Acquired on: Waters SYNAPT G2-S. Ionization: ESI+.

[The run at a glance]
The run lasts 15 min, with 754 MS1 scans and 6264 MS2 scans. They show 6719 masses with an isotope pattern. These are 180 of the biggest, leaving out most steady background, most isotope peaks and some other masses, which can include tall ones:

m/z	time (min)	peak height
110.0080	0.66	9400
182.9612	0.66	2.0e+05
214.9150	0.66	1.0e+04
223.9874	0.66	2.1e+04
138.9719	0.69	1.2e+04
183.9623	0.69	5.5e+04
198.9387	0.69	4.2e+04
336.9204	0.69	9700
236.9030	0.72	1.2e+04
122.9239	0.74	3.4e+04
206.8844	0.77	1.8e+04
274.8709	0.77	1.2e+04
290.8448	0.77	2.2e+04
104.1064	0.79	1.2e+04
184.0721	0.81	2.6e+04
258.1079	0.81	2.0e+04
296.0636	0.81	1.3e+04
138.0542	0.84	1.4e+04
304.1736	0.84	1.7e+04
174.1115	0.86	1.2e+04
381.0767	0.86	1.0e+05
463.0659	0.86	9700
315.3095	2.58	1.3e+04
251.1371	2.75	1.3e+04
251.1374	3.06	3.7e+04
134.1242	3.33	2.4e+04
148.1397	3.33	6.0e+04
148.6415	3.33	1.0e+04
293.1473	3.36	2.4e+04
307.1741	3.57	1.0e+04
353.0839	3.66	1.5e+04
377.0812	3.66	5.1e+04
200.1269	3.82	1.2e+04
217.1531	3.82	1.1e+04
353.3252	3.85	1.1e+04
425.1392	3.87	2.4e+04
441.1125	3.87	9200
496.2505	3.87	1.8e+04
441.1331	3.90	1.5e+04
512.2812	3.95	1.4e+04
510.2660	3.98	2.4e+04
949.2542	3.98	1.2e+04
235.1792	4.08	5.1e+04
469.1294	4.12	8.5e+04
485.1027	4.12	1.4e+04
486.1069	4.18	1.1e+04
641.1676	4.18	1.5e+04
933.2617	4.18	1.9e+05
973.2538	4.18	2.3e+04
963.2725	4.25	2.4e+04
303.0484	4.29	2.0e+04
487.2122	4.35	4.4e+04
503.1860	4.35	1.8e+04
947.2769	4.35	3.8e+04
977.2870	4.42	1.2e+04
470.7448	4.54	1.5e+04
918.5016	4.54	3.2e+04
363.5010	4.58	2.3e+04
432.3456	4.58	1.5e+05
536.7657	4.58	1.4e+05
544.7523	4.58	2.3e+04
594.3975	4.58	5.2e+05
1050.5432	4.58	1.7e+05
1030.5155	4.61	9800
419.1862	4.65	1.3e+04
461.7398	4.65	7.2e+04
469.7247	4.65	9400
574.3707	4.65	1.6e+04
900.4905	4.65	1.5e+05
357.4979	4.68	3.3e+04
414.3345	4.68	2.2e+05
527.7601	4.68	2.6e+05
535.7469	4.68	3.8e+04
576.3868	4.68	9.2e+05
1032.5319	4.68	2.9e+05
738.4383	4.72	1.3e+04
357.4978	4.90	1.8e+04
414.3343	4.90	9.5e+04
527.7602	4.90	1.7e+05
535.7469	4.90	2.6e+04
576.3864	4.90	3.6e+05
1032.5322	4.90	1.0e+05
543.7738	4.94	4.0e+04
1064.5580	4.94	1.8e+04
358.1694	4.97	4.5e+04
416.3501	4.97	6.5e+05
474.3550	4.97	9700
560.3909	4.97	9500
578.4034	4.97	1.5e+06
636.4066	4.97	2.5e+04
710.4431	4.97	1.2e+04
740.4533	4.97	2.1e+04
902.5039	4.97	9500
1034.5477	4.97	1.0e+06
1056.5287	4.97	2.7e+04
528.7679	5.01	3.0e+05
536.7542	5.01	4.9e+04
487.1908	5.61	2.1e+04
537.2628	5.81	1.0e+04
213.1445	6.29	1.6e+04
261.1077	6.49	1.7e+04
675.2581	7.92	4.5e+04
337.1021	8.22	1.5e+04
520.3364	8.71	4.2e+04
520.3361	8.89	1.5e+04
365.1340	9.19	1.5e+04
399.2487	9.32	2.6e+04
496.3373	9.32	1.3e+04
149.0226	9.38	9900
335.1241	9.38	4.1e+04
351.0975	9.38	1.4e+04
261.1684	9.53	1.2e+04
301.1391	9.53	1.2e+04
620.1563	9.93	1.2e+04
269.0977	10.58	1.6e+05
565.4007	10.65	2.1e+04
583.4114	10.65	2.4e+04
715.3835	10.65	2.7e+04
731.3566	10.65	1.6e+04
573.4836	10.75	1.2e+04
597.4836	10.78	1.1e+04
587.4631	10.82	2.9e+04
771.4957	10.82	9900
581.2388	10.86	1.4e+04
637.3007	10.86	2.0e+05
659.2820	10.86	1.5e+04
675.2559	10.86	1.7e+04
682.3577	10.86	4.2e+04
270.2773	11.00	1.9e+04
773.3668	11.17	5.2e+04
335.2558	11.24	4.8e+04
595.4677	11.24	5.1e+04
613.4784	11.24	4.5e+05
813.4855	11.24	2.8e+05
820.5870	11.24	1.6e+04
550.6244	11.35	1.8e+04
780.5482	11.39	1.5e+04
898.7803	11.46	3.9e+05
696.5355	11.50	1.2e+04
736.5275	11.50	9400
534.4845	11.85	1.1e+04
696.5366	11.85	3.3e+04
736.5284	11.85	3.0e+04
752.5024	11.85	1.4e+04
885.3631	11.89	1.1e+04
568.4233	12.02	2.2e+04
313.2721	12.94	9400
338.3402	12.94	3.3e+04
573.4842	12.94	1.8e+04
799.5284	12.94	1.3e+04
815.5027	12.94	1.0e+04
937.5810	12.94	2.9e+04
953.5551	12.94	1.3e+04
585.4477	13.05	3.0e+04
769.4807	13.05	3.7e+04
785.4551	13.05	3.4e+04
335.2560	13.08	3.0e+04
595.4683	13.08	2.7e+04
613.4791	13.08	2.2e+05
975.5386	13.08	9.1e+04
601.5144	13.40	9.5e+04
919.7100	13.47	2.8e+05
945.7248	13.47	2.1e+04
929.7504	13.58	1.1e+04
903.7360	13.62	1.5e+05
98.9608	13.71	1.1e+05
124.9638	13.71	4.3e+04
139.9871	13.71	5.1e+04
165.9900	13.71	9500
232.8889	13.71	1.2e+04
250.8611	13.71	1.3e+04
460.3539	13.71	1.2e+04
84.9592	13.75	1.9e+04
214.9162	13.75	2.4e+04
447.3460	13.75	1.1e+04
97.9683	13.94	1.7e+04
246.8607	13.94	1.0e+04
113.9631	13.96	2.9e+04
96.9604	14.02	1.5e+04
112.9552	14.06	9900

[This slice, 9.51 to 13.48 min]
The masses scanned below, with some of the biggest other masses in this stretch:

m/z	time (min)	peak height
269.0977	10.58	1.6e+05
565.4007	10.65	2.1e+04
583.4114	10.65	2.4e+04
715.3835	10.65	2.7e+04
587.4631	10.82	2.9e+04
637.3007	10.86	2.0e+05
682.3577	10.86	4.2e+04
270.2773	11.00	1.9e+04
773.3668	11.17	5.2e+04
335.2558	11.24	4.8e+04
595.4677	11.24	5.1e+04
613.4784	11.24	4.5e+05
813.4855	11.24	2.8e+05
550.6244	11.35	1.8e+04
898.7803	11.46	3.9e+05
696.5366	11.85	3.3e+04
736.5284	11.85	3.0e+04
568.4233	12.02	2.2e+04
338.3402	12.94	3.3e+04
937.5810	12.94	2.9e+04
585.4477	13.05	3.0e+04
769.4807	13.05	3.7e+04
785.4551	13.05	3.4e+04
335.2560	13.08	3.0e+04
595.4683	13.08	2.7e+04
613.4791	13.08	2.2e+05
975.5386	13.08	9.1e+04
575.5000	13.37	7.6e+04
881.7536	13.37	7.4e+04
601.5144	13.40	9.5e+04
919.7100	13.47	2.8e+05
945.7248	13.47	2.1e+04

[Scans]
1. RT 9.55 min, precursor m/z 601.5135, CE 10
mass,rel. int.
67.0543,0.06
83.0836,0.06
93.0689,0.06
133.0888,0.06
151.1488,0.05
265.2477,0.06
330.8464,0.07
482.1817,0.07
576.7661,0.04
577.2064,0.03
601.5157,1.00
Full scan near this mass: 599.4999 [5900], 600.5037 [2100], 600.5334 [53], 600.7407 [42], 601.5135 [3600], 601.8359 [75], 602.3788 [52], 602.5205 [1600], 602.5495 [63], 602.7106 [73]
Best ion formula, uncertain: C39H69O4+.

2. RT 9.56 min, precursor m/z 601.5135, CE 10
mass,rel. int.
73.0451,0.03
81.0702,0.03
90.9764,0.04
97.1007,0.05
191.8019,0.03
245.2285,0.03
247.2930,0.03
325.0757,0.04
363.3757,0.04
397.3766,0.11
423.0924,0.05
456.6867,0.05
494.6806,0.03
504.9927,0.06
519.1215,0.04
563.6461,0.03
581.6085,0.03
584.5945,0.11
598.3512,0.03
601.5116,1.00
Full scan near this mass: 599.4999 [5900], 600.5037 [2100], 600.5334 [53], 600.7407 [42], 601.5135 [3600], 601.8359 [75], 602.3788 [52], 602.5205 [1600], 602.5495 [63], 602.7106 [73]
Not annotated.

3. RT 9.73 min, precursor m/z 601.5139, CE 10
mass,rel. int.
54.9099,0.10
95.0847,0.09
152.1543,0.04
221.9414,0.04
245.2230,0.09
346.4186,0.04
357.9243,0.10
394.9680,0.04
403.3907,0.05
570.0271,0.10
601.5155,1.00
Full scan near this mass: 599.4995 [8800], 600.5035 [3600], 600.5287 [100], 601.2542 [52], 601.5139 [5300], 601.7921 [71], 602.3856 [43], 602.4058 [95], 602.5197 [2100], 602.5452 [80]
Best ion formula, uncertain: C39H69O4+.

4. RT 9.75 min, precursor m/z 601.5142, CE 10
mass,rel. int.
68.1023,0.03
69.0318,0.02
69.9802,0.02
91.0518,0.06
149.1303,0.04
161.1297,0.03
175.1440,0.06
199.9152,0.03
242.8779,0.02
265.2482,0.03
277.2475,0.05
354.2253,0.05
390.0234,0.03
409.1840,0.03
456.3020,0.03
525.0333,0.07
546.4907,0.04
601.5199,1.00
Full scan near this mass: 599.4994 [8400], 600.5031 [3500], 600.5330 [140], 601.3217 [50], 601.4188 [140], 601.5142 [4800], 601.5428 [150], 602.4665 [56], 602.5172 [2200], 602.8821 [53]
Best ion formula, uncertain: C39H69O4+. This scan alone may not settle the call.

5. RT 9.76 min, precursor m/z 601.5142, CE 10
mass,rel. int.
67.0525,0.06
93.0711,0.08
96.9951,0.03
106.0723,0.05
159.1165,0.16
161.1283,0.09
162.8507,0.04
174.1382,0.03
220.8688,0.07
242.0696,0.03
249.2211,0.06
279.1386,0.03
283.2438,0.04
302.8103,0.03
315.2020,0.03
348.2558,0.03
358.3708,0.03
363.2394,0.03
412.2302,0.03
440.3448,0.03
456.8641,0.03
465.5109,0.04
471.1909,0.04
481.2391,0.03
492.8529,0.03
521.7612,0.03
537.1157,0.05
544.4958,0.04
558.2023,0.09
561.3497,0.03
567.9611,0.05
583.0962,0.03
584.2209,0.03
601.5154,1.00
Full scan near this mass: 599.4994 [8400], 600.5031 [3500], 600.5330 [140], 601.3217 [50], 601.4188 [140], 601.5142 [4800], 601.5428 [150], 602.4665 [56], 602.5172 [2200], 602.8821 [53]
Best ion formula, uncertain: C39H69O4+.

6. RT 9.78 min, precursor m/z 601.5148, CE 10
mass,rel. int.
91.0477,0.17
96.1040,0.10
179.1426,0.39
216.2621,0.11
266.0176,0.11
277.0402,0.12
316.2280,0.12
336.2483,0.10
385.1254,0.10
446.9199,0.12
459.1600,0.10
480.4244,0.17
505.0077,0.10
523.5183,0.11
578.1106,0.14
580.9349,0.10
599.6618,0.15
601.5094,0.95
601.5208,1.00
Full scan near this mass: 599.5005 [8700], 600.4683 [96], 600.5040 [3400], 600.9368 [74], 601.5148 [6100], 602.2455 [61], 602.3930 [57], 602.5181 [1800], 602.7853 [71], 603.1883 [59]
Best ion formula, uncertain: C39H69O4+. This scan alone may not settle the call.

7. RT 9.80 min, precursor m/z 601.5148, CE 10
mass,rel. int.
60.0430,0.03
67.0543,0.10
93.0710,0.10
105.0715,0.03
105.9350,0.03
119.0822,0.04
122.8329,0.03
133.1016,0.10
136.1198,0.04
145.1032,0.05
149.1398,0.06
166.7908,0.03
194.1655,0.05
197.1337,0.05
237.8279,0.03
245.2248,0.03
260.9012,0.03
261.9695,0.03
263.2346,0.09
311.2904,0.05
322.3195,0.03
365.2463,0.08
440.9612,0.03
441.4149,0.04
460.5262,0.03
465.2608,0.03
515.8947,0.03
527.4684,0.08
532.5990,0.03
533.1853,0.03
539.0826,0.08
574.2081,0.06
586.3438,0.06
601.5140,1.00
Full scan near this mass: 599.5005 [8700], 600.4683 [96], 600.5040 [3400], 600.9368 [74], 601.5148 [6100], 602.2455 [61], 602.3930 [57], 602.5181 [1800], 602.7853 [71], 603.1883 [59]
Best ion formula, uncertain: C39H69O4+.

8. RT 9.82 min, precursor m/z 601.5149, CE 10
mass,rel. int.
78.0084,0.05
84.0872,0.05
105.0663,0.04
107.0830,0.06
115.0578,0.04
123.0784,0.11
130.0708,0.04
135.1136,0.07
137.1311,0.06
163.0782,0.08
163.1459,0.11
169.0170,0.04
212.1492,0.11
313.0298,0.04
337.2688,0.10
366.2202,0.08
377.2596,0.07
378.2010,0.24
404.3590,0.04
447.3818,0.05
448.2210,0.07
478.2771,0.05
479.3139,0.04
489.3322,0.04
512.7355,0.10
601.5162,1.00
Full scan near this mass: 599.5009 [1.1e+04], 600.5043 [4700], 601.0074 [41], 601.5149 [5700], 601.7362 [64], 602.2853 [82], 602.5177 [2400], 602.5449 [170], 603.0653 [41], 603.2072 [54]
Best ion formula, uncertain: C39H69O4+. This scan alone may not settle the call.

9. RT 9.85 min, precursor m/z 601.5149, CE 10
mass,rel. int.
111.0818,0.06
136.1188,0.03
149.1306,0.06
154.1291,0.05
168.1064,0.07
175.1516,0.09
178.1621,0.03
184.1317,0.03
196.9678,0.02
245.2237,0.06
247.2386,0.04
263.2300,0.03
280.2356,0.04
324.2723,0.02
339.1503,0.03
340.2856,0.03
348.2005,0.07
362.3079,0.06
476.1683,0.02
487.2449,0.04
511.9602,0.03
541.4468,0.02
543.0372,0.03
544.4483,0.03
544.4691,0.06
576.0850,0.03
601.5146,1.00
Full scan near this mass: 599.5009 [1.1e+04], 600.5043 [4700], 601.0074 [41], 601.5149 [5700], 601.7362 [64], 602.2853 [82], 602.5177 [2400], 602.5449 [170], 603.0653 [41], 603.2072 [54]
Best ion formula, uncertain: C39H69O4+. This scan alone may not settle the call.

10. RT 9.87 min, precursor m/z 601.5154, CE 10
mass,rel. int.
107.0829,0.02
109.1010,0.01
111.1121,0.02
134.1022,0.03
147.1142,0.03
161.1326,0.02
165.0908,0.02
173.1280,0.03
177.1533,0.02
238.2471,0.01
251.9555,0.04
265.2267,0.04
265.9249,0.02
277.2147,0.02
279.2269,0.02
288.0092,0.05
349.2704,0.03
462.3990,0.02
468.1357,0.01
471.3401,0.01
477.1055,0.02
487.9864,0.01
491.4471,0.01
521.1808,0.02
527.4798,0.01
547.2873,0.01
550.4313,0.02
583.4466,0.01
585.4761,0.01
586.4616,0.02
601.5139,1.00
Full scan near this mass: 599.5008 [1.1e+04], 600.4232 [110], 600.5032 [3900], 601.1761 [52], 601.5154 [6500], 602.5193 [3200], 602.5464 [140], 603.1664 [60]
Best ion formula, uncertain: C39H69O4+. This scan alone may not settle the call.

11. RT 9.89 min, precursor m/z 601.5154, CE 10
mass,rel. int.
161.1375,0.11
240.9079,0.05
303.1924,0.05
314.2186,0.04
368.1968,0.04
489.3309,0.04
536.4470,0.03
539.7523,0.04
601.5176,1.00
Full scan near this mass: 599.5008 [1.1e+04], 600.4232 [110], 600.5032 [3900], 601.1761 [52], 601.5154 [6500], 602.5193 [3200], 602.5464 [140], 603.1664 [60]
Best ion formula, uncertain: C39H69O4+. This scan alone may not settle the call.

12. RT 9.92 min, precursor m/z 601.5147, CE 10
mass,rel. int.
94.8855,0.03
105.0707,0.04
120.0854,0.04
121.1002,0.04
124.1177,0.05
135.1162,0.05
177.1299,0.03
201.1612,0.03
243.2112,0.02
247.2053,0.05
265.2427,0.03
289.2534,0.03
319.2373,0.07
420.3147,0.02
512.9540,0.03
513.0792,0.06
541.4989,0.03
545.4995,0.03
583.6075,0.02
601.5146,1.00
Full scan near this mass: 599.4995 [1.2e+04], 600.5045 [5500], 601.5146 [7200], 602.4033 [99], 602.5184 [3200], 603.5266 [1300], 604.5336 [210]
Best ion formula, uncertain: C39H69O4+.

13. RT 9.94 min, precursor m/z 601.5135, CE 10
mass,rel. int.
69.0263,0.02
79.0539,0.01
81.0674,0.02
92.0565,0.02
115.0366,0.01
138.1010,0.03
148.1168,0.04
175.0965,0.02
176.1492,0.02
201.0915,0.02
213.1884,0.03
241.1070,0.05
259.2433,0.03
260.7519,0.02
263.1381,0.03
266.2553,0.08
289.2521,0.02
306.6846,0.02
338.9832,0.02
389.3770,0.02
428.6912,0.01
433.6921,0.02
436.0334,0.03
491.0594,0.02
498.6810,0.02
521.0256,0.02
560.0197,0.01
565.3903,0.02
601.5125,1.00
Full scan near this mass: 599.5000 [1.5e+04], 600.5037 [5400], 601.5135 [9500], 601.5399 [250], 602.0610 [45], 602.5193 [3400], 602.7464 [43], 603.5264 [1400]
Best ion formula, uncertain: C39H69O4+. This scan alone may not settle the call.

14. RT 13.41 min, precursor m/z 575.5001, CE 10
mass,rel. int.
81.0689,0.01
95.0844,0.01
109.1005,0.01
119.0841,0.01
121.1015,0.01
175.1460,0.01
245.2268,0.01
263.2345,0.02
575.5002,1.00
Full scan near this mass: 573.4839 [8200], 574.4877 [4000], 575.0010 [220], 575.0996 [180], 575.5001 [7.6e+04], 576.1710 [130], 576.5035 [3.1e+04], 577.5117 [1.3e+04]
Best ion formula, uncertain: C37H67O4+. (p = 0.56).
Assigned peaks: 81.0689 C6H9+; 95.0844 C7H11+; 109.1005 C8H13+; 119.0841 C9H11+; 121.1015 C9H13+; 245.2268 C18H29+; 263.2345 C18H31O+; 575.5002 C37H67O4+ precursor

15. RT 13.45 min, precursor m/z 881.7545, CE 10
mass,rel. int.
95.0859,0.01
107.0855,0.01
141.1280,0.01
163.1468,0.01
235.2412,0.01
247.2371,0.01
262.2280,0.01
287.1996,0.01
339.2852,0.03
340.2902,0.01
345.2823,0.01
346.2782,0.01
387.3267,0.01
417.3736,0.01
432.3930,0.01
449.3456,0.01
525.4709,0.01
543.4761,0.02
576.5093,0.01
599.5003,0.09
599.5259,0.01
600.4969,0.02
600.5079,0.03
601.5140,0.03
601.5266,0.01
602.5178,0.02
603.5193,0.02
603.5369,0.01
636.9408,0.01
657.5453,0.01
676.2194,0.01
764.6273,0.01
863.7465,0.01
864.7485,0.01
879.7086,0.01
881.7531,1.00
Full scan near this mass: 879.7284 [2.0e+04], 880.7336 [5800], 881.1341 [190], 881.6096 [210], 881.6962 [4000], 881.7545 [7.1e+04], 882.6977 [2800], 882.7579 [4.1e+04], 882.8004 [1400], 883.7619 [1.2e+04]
Best ion formula, uncertain: C57H101O6+.
Assigned peaks: 95.0859 C7H11+; 107.0855 C8H11+; 141.1280 C9H17O+; 163.1468 C12H19+; 235.2412 C17H31+; 287.1996 C19H27O2+; 387.3267 C26H43O2+; 417.3736 C28H49O2+; 432.3930 C29H52O2+•; 543.4761 C36H63O3+; 599.5003 C39H67O4+; 599.5259 C36H71O6+; 600.5079 C39H68O4+•; 601.5140 C39H69O4+; 657.5453 C42H73O5+; 764.6273 C50H84O5+•; 863.7465 C57H99O5+; 864.7485 C57H100O5+•; 881.7531 C57H101O6+ precursor

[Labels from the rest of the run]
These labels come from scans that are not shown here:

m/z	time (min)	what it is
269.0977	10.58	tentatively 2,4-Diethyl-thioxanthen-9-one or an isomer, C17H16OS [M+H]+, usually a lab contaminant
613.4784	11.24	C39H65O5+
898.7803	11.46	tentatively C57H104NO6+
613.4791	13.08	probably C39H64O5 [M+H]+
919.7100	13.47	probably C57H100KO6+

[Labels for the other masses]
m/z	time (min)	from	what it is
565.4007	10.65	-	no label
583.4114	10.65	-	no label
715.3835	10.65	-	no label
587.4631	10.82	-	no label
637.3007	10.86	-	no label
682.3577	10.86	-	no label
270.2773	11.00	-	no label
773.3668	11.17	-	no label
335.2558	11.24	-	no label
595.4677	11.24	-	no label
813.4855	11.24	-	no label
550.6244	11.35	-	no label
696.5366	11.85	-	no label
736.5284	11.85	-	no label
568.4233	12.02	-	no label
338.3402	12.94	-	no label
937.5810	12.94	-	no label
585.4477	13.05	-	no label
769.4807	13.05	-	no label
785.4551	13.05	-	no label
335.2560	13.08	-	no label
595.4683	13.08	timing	probably [M+H-H2O]+ of the molecule that gives 613.4791 (C39H64O5)
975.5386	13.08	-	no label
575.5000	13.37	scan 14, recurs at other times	tentatively C37H67O4+ (perhaps background, or a peak's tail)
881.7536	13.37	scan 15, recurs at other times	tentatively C57H101O6+ (perhaps background, or a peak's tail)
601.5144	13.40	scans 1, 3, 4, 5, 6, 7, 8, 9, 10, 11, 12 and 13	tentatively C39H69O4+
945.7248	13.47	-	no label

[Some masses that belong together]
- At 13.08 min, 2 masses probably come from one molecule, C39H64O5: 613.4791 [M+H]+ and 595.4683 [M+H-H2O]+.